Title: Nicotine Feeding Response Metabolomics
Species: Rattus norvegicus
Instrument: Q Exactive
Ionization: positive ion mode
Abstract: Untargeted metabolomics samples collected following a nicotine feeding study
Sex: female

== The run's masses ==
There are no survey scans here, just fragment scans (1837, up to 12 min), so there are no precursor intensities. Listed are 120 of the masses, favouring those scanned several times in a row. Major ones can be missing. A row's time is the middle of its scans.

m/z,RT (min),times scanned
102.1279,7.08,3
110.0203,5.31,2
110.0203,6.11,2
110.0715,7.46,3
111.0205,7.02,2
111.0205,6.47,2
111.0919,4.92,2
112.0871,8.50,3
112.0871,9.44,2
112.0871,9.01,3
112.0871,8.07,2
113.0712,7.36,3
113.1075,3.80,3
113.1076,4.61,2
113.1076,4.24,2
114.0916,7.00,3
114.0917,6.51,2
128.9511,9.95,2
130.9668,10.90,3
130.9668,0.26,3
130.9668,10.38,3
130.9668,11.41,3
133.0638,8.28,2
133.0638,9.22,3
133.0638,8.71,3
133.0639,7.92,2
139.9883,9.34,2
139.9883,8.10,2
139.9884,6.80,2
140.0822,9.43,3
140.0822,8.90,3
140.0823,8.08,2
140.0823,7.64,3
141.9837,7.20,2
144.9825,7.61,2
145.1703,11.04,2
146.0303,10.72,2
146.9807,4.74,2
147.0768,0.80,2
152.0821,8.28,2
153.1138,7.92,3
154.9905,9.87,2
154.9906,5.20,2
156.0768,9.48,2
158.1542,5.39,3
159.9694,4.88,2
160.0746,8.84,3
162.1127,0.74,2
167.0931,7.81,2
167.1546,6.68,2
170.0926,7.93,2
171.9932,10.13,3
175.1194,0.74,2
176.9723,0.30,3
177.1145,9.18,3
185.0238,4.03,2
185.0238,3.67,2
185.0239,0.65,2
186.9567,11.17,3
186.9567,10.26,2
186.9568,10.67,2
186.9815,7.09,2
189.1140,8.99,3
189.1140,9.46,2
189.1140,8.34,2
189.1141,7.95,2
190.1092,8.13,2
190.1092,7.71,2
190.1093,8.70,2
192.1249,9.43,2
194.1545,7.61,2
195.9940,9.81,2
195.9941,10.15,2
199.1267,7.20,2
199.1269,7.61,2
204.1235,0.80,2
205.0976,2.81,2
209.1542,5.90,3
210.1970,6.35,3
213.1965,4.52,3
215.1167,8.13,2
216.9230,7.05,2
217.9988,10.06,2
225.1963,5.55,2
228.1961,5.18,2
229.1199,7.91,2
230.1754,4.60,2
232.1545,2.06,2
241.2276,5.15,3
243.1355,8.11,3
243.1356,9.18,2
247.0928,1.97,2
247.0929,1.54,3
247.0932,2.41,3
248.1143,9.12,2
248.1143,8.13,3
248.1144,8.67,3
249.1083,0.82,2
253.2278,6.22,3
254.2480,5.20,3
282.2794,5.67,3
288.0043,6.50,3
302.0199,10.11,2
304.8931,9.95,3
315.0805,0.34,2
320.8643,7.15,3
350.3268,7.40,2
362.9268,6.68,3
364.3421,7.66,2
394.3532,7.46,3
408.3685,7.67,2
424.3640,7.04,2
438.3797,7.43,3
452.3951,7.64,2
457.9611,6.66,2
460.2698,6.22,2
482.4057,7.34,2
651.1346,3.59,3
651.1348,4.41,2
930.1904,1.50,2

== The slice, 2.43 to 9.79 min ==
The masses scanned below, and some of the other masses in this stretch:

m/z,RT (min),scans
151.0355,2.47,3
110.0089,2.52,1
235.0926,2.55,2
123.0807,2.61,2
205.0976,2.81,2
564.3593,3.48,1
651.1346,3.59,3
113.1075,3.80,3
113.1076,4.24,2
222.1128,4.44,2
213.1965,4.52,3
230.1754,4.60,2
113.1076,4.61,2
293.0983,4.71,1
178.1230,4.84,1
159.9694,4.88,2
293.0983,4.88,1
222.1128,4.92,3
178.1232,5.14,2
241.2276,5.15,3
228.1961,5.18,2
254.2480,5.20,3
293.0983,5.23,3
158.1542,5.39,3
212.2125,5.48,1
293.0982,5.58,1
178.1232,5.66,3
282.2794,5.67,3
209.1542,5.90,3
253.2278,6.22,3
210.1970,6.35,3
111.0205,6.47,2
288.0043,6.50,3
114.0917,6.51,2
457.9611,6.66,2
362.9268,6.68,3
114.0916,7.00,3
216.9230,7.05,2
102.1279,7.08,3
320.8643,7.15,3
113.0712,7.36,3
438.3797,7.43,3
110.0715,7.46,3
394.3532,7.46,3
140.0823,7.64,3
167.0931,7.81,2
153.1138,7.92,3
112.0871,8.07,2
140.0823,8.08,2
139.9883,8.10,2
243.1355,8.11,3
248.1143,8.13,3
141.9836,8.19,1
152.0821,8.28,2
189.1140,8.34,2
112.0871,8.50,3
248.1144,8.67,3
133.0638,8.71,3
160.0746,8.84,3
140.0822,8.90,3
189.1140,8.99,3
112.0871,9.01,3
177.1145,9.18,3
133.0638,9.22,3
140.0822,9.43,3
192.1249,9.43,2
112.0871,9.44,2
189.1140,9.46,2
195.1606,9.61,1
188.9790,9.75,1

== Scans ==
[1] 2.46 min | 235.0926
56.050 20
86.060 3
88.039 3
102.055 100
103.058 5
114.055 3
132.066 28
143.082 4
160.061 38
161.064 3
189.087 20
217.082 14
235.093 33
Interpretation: [M+H]+ of C8H14N2O6, probably Ethylenediaminetriacetic acid, O=C(O)CNCCN(CC(=O)O)CC(=O)O. Confidence 0.71. Likely class: Carboxylic acids and derivatives.
Annotated peaks: m/z 235.093 C8H15N2O6+ precursor | m/z 217.082 C8H13N2O5+ loss of H2O | m/z 189.087 C7H13N2O4+ loss of CH2O2 | m/z 160.061 C6H10NO4+ loss of C2H5NO2 | m/z 132.066 C5H10NO3+ | m/z 102.055 C4H8NO2+ | m/z 56.050 C3H6N+
Candidates for C8H14N2O6 [M+H]+, with the chance of each: Ethylenediaminetriacetic acid, O=C(O)CNCCN(CC(=O)O)CC(=O)O: 0.71 | something else: 0.29

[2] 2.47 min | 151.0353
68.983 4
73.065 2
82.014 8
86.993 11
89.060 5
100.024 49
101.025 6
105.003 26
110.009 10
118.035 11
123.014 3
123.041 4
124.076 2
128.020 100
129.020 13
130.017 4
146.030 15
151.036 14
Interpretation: Reads as magnesium adduct ion (MgC5H7N2O2+). Confidence 0.79.

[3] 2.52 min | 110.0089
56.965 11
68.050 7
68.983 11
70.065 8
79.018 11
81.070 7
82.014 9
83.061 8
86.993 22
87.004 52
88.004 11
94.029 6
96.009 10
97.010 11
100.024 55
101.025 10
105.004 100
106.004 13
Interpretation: Reads as magnesium adduct ion (MgC3H4NO2+). Confidence 0.96.

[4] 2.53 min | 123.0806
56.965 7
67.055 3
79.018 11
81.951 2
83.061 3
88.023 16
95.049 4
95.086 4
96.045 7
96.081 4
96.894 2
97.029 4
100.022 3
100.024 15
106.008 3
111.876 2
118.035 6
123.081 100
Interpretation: Likely formula C8H10O ([M+H]+, ion C8H11O+).

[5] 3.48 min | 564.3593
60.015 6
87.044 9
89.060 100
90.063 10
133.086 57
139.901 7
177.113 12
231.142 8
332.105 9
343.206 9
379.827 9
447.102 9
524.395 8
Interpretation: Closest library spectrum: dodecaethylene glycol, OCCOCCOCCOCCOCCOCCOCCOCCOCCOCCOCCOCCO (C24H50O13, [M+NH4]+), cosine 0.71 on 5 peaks; too weak to name it. Formula: undetermined. Fragments with one fitting formula: 133.086 C6H13O3+, 89.060 C4H9O2+, 87.044 C4H7O2+.

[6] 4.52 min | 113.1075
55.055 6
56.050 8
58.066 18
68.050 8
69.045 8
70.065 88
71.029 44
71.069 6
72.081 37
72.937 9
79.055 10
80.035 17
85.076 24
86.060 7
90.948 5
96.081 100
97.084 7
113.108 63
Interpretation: Ion formula C6H13N2+; adduct and structure open. Confidence 1.00.
Annotated peaks: m/z 113.108 C6H13N2+ precursor | m/z 96.081 C6H10N+ loss of NH3 | m/z 85.076 C4H9N2+ loss of C2H4 | m/z 72.081 C4H10N+ loss of C2H3N | m/z 70.065 C4H8N+ loss of C2H5N | m/z 69.045 C3H5N2+ loss of C3H8 | m/z 68.050 C4H6N+ loss of C2H7N | m/z 58.066 C3H8N+ loss of C3H5N | m/z 56.050 C3H6N+ loss of C3H7N | m/z 55.055 C4H7+ loss of C2H6N2

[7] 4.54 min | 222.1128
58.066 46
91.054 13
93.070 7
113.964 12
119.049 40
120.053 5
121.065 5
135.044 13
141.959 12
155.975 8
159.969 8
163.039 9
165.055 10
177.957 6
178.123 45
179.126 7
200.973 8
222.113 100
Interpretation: Ion formula C12H16NO3+; adduct and structure open. Confidence 1.00.
Annotated peaks: m/z 222.113 C12H16NO3+ precursor | m/z 178.123 C11H16NO+ loss of CO2 | m/z 165.055 C9H9O3+ loss of C3H7N | m/z 163.039 C9H7O3+ loss of C3H9N | m/z 135.044 C8H7O2+ loss of C4H9NO | m/z 121.065 C8H9O+ | m/z 119.049 C8H7O+ | m/z 93.070 C7H9+ | m/z 91.054 C7H7+ | m/z 58.066 C3H8N+

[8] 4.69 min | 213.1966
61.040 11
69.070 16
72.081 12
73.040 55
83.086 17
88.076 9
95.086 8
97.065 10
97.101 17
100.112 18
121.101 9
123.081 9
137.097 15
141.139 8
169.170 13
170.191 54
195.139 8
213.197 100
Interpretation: Likely formula C12H24N2O ([M+H]+, ion C12H25N2O+). Confidence 0.83.
Annotated peaks: m/z 213.197 C12H25N2O+ precursor | m/z 170.191 C11H24N+ loss of HNCO | m/z 169.170 C10H21N2+ loss of C2H4O | m/z 141.139 C8H17N2+ loss of C4H8O | m/z 121.101 C9H13+ | m/z 100.112 C6H14N+ | m/z 97.101 C7H13+ | m/z 97.065 C6H9O+ | m/z 95.086 C7H11+ | m/z 88.076 C4H10NO+ | m/z 83.086 C6H11+ | m/z 73.040 C2H5N2O+ | m/z 72.081 C4H10N+ | m/z 69.070 C5H9+

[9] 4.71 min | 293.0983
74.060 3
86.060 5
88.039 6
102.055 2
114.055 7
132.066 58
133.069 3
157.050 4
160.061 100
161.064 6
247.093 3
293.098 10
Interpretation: Neutral formula C10H16N2O8 ([M+H]+); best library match EDTA, SMILES O=C(O)CN(CCN(CC(=O)O)CC(=O)O)CC(=O)O. Belongs to Organic acids and derivatives > Carboxylic acids and derivatives.
Annotated peaks: m/z 293.098 C10H17N2O8+ precursor | m/z 247.093 C9H15N2O6+ loss of CH2O2 | m/z 160.061 C6H10NO4+ | m/z 132.066 C5H10NO3+ | m/z 114.055 C5H8NO2+ | m/z 102.055 C4H8NO2+ | m/z 88.039 C3H6NO2+ | m/z 86.060 C4H8NO+ | m/z 74.060 C3H8NO+

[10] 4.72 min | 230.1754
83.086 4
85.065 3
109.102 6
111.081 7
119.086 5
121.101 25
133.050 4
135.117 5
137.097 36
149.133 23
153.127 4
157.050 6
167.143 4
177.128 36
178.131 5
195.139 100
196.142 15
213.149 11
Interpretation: Likely formula C12H20O3 ([M+NH4]+, ion C12H24NO3+). Confidence 0.96. Likely class: Lactones.
Annotated peaks: m/z 213.149 C12H21O3+ loss of NH3 | m/z 195.139 C12H19O2+ loss of H2O + NH3 | m/z 177.128 C12H17O+ loss of 2 H2O + NH3 | m/z 167.143 C11H19O+ loss of CH5NO2 | m/z 153.127 C10H17O+ loss of C2H7NO2 | m/z 149.133 C11H17+ | m/z 137.097 C9H13O+ | m/z 135.117 C10H15+ | m/z 121.101 C9H13+ | m/z 119.086 C9H11+ | m/z 111.081 C7H11O+ | m/z 109.102 C8H13+ | m/z 83.086 C6H11+

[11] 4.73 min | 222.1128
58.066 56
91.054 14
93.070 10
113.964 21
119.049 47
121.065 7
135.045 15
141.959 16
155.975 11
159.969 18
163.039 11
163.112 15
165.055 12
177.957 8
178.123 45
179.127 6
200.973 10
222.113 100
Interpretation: Ion formula C12H16NO3+; adduct and structure open. Confidence 1.00.
Annotated peaks: m/z 222.113 C12H16NO3+ precursor | m/z 178.123 C11H16NO+ loss of CO2 | m/z 165.055 C9H9O3+ loss of C3H7N | m/z 163.112 C11H15O+ loss of CHNO2 | m/z 163.039 C9H7O3+ loss of C3H9N | m/z 135.045 C8H7O2+ loss of C4H9NO | m/z 121.065 C8H9O+ | m/z 119.049 C8H7O+ | m/z 93.070 C7H9+ | m/z 91.054 C7H7+ | m/z 58.066 C3H8N+

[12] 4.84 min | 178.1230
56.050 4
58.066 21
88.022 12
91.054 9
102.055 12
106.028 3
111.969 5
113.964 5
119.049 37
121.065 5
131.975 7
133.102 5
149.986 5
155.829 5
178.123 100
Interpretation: Ion formula C11H16NO+; adduct and structure open. Confidence 0.99.
Annotated peaks: m/z 178.123 C11H16NO+ precursor | m/z 133.102 C10H13+ loss of CH3NO | m/z 121.065 C8H9O+ loss of C3H7N | m/z 119.049 C8H7O+ loss of C3H9N | m/z 91.054 C7H7+ loss of C4H9NO | m/z 58.066 C3H8N+ | m/z 56.050 C3H6N+
Candidates for C11H16NO [M]+, with the chance of each: (2-formylphenyl)methyl-trimethylazanium, C[N+](C)(C)Cc1ccccc1C=O: 0.19 | [(E)-2-(4-hydroxyphenyl)ethenyl]-trimethylazanium, C[N+](C)(C)C=Cc1ccc(O)cc1: 0.09 | (3-formylphenyl)methyl-trimethylazanium, C[N+](C)(C)Cc1cccc(C=O)c1: 0.05 | trimethyl(phenacyl)azanium, C[N+](C)(C)CC(=O)c1ccccc1: 0.04 | something else: 0.63

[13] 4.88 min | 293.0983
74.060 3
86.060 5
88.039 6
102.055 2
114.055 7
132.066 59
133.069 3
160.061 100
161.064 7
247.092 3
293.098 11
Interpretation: EDTA, C10H16N2O8, [M+H]+, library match (level 2). SMILES OC(=O)CN(CCN(CC(=O)O)CC(=O)O)CC(=O)O. Class: Organic acids and derivatives / Carboxylic acids and derivatives.
Annotated peaks: m/z 293.098 C10H17N2O8+ precursor | m/z 247.092 C9H15N2O6+ loss of CH2O2 | m/z 160.061 C6H10NO4+ | m/z 132.066 C5H10NO3+ | m/z 114.055 C5H8NO2+ | m/z 102.055 C4H8NO2+ | m/z 88.039 C3H6NO2+ | m/z 86.060 C4H8NO+ | m/z 74.060 C3H8NO+

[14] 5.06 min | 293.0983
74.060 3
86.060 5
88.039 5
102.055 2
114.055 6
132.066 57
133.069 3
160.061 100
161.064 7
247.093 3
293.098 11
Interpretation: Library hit: EDTA; C10H16N2O8; [M+H]+; O=C(O)CN(CCN(CC(=O)O)CC(=O)O)CC(=O)O. Class: Carboxylic acids and derivatives.
Annotated peaks: m/z 293.098 C10H17N2O8+ precursor | m/z 247.093 C9H15N2O6+ loss of CH2O2 | m/z 160.061 C6H10NO4+ | m/z 132.066 C5H10NO3+ | m/z 114.055 C5H8NO2+ | m/z 102.055 C4H8NO2+ | m/z 88.039 C3H6NO2+ | m/z 86.060 C4H8NO+ | m/z 74.060 C3H8NO+

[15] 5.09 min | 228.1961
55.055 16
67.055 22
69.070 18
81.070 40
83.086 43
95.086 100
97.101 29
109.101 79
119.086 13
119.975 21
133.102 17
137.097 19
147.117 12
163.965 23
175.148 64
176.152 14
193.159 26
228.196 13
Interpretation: Ion formula C13H26NO2+; adduct and structure open. Confidence 1.00. Likely class: Fatty Acyls.
Annotated peaks: m/z 228.196 C13H26NO2+ precursor | m/z 193.159 C13H21O+ loss of H2O + NH3 | m/z 175.148 C13H19+ loss of 2 H2O + NH3 | m/z 147.117 C11H15+ | m/z 133.102 C10H13+ | m/z 119.086 C9H11+ | m/z 109.101 C8H13+ | m/z 97.101 C7H13+ | m/z 95.086 C7H11+ | m/z 83.086 C6H11+ | m/z 81.070 C6H9+ | m/z 69.070 C5H9+ | m/z 67.055 C5H7+ | m/z 55.055 C4H7+

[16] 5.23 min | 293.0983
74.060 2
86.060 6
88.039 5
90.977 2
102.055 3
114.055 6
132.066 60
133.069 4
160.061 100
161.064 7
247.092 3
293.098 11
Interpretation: [M+H]+ of EDTA (C10H16N2O8); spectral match. C(=O)(O)CN(CCN(CC(=O)O)CC(=O)O)CC(=O)O. (Carboxylic acids and derivatives).
Annotated peaks: m/z 293.098 C10H17N2O8+ precursor | m/z 247.092 C9H15N2O6+ loss of CH2O2 | m/z 160.061 C6H10NO4+ | m/z 132.066 C5H10NO3+ | m/z 114.055 C5H8NO2+ | m/z 102.055 C4H8NO2+ | m/z 88.039 C3H6NO2+ | m/z 86.060 C4H8NO+ | m/z 74.060 C3H8NO+

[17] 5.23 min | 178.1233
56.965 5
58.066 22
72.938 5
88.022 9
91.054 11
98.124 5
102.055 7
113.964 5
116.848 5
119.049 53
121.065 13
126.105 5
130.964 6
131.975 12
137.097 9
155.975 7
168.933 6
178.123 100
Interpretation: Ion formula C11H16NO+; adduct and structure open. Confidence 0.99.
Annotated peaks: m/z 178.123 C11H16NO+ precursor | m/z 137.097 C9H13O+ loss of C2H3N | m/z 121.065 C8H9O+ loss of C3H7N | m/z 119.049 C8H7O+ loss of C3H9N | m/z 91.054 C7H7+ loss of C4H9NO | m/z 58.066 C3H8N+

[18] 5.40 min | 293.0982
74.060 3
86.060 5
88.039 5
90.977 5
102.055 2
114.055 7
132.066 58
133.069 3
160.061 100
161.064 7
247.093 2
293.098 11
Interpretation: [M+H]+, C10H16N2O8, O=C(O)CN(CCN(CC(=O)O)CC(=O)O)CC(=O)O, EDTA [level 2]. Belongs to Organic acids and derivatives / Carboxylic acids and derivatives.
Annotated peaks: m/z 293.098 C10H17N2O8+ precursor | m/z 247.093 C9H15N2O6+ loss of CH2O2 | m/z 160.061 C6H10NO4+ | m/z 132.066 C5H10NO3+ | m/z 114.055 C5H8NO2+ | m/z 102.055 C4H8NO2+ | m/z 88.039 C3H6NO2+ | m/z 86.060 C4H8NO+ | m/z 74.060 C3H8NO+

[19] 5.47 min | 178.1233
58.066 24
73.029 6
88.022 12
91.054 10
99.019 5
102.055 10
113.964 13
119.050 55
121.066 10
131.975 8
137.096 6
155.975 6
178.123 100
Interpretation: Ion formula C11H16NO+; adduct and structure open. Confidence 1.00.
Annotated peaks: m/z 178.123 C11H16NO+ precursor | m/z 137.096 C9H13O+ loss of C2H3N | m/z 121.066 C8H9O+ loss of C3H7N | m/z 119.050 C8H7O+ loss of C3H9N | m/z 91.054 C7H7+ loss of C4H9NO | m/z 58.066 C3H8N+
Candidates for C11H16NO [M]+, with the chance of each: trimethyl(phenacyl)azanium, C[N+](C)(C)CC(=O)c1ccccc1: 0.26 | (2-formylphenyl)methyl-trimethylazanium, C[N+](C)(C)Cc1ccccc1C=O: 0.20 | (3-formylphenyl)methyl-trimethylazanium, C[N+](C)(C)Cc1cccc(C=O)c1: 0.13 | [(E)-2-(4-hydroxyphenyl)ethenyl]-trimethylazanium, C[N+](C)(C)C=Cc1ccc(O)cc1: 0.12 | (4-formylphenyl)methyl-trimethylazanium, C[N+](C)(C)Cc1ccc(C=O)cc1: 0.05 | something else: 0.24

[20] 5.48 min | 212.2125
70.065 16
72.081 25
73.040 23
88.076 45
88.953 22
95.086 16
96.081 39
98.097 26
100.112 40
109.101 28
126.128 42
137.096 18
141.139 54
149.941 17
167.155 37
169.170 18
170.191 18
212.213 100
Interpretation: Ion formula C12H26N3+; adduct and structure open. Another ion of the same compound would help confirm this. Confidence 0.97.
Annotated peaks: m/z 212.213 C12H26N3+ precursor | m/z 170.191 C11H24N+ loss of CH2N2 | m/z 169.170 C10H21N2+ loss of C2H5N | m/z 167.155 C10H19N2+ loss of C2H7N | m/z 141.139 C8H17N2+ loss of C4H9N | m/z 126.128 C8H16N+ loss of C4H10N2 | m/z 109.101 C8H13+ | m/z 100.112 C6H14N+ | m/z 98.097 C6H12N+ | m/z 96.081 C6H10N+ | m/z 95.086 C7H11+ | m/z 72.081 C4H10N+ | m/z 70.065 C4H8N+

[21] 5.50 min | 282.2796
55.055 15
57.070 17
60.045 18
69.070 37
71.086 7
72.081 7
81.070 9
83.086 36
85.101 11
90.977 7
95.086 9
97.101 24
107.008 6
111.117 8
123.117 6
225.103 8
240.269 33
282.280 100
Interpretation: Ion formula C18H36NO+; adduct and structure open. Confidence 1.00.
Annotated peaks: m/z 282.280 C18H36NO+ precursor | m/z 240.269 C16H34N+ loss of C2H2O | m/z 123.117 C9H15+ | m/z 111.117 C8H15+ | m/z 97.101 C7H13+ | m/z 95.086 C7H11+ | m/z 85.101 C6H13+ | m/z 83.086 C6H11+ | m/z 81.070 C6H9+ | m/z 72.081 C4H10N+ | m/z 71.086 C5H11+ | m/z 69.070 C5H9+ | m/z 60.045 C2H6NO+ | m/z 57.070 C4H9+ | m/z 55.055 C4H7+
Candidates, with the chance of each: N-[(E)-hexadec-2-enyl]acetamide, CCCCCCCCCCCCCC=CCNC(C)=O as [M+H]+: 0.38 | N-[(2S,3R)-3-hydroxyhexadecan-2-yl]acetamide, CCCCCCCCCCCCCC(O)C(C)NC(C)=O as [M+H-H2O]+: 0.08 | something else: 0.54

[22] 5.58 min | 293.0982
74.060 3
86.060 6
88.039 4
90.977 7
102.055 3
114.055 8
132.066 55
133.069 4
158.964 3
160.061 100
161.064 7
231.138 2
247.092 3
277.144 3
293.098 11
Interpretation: Putatively EDTA (C10H16N2O8, [M+H]+): O=C(O)CN(CCN(CC(=O)O)CC(=O)O)CC(=O)O. Belongs to Carboxylic acids and derivatives.
Annotated peaks: m/z 293.098 C10H17N2O8+ precursor | m/z 247.092 C9H15N2O6+ loss of CH2O2 | m/z 160.061 C6H10NO4+ | m/z 132.066 C5H10NO3+ | m/z 114.055 C5H8NO2+ | m/z 102.055 C4H8NO2+ | m/z 88.039 C3H6NO2+ | m/z 86.060 C4H8NO+ | m/z 74.060 C3H8NO+

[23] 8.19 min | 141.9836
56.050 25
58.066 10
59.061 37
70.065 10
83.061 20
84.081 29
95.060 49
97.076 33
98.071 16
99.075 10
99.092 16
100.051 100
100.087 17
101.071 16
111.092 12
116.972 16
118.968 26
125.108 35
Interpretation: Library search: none. Formula: undetermined.

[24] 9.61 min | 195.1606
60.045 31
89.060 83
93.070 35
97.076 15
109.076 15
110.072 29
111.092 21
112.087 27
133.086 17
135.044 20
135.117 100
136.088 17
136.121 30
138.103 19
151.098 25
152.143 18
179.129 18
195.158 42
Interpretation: Ion formula probably C10H19N4+. This spectrum alone may not be enough to confirm it.

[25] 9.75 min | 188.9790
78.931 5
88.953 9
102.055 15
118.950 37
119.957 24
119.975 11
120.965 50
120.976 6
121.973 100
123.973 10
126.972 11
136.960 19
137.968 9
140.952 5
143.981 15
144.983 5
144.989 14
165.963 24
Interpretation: Reads as inorganic or metal-containing ion. Confidence 0.80.

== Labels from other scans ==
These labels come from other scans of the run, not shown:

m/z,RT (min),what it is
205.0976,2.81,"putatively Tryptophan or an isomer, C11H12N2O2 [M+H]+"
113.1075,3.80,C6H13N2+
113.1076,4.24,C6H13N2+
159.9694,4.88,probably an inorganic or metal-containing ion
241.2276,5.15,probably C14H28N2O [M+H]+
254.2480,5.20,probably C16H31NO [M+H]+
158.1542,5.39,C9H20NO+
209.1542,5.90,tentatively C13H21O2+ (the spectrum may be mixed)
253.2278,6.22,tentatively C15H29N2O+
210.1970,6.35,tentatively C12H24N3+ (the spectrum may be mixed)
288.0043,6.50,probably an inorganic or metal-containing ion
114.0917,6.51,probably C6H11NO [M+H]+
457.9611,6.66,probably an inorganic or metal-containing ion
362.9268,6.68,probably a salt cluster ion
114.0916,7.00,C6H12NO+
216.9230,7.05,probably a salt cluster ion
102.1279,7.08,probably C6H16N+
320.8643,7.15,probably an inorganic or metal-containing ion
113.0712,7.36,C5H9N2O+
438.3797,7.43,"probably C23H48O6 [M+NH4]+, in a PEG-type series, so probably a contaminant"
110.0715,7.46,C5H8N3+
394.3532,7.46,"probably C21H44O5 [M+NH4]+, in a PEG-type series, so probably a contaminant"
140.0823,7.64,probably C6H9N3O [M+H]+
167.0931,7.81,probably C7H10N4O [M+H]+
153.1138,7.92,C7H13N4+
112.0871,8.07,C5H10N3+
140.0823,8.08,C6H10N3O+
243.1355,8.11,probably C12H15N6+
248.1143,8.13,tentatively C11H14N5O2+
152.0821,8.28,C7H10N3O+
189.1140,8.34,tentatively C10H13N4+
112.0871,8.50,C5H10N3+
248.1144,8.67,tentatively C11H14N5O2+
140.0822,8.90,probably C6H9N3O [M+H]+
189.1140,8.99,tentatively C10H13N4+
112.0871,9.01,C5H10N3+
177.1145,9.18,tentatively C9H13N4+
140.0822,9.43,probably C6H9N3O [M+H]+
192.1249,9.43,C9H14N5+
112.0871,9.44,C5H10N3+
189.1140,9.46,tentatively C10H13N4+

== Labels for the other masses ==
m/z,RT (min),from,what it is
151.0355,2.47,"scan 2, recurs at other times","probably a magnesium adduct ion (perhaps background, or a peak's tail)"
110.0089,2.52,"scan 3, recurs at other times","probably a magnesium adduct ion (perhaps background, or a peak's tail)"
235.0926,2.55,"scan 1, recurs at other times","likely Ethylenediaminetriacetic acid, C8H14N2O6 [M+H]+ (perhaps background, or a peak's tail)"
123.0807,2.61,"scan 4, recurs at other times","probably C8H10O [M+H]+ (perhaps background, or a peak's tail)"
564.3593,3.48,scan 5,unlabelled
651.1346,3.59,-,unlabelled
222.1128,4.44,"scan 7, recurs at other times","C12H16NO3+ (perhaps background, or a peak's tail)"
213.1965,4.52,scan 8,probably C12H24N2O [M+H]+
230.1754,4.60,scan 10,probably C12H20O3 [M+NH4]+
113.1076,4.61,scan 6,C6H13N2+
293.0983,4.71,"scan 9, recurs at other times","putatively EDTA, C10H16N2O8 [M+H]+, usually a lab contaminant (perhaps background, or a peak's tail)"
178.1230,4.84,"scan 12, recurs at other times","C11H16NO+ (perhaps background, or a peak's tail)"
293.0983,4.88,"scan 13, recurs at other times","putatively EDTA, C10H16N2O8 [M+H]+, usually a lab contaminant (perhaps background, or a peak's tail)"
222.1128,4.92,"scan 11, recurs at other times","C12H16NO3+ (perhaps background, or a peak's tail)"
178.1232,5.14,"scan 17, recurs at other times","C11H16NO+ (perhaps background, or a peak's tail)"
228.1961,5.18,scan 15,C13H26NO2+
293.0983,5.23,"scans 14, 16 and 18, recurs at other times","putatively EDTA, C10H16N2O8 [M+H]+, usually a lab contaminant (perhaps background, or a peak's tail)"
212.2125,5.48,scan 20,probably C12H26N3+
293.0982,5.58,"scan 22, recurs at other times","putatively EDTA, C10H16N2O8 [M+H]+, usually a lab contaminant (perhaps background, or a peak's tail)"
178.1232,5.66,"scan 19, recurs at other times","C11H16NO+ (perhaps background, or a peak's tail)"
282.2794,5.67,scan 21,C18H36NO+
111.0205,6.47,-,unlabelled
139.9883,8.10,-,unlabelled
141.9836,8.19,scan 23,unlabelled
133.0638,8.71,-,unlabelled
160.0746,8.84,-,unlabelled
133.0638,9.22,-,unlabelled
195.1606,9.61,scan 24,tentatively C10H19N4+
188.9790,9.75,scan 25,probably an inorganic or metal-containing ion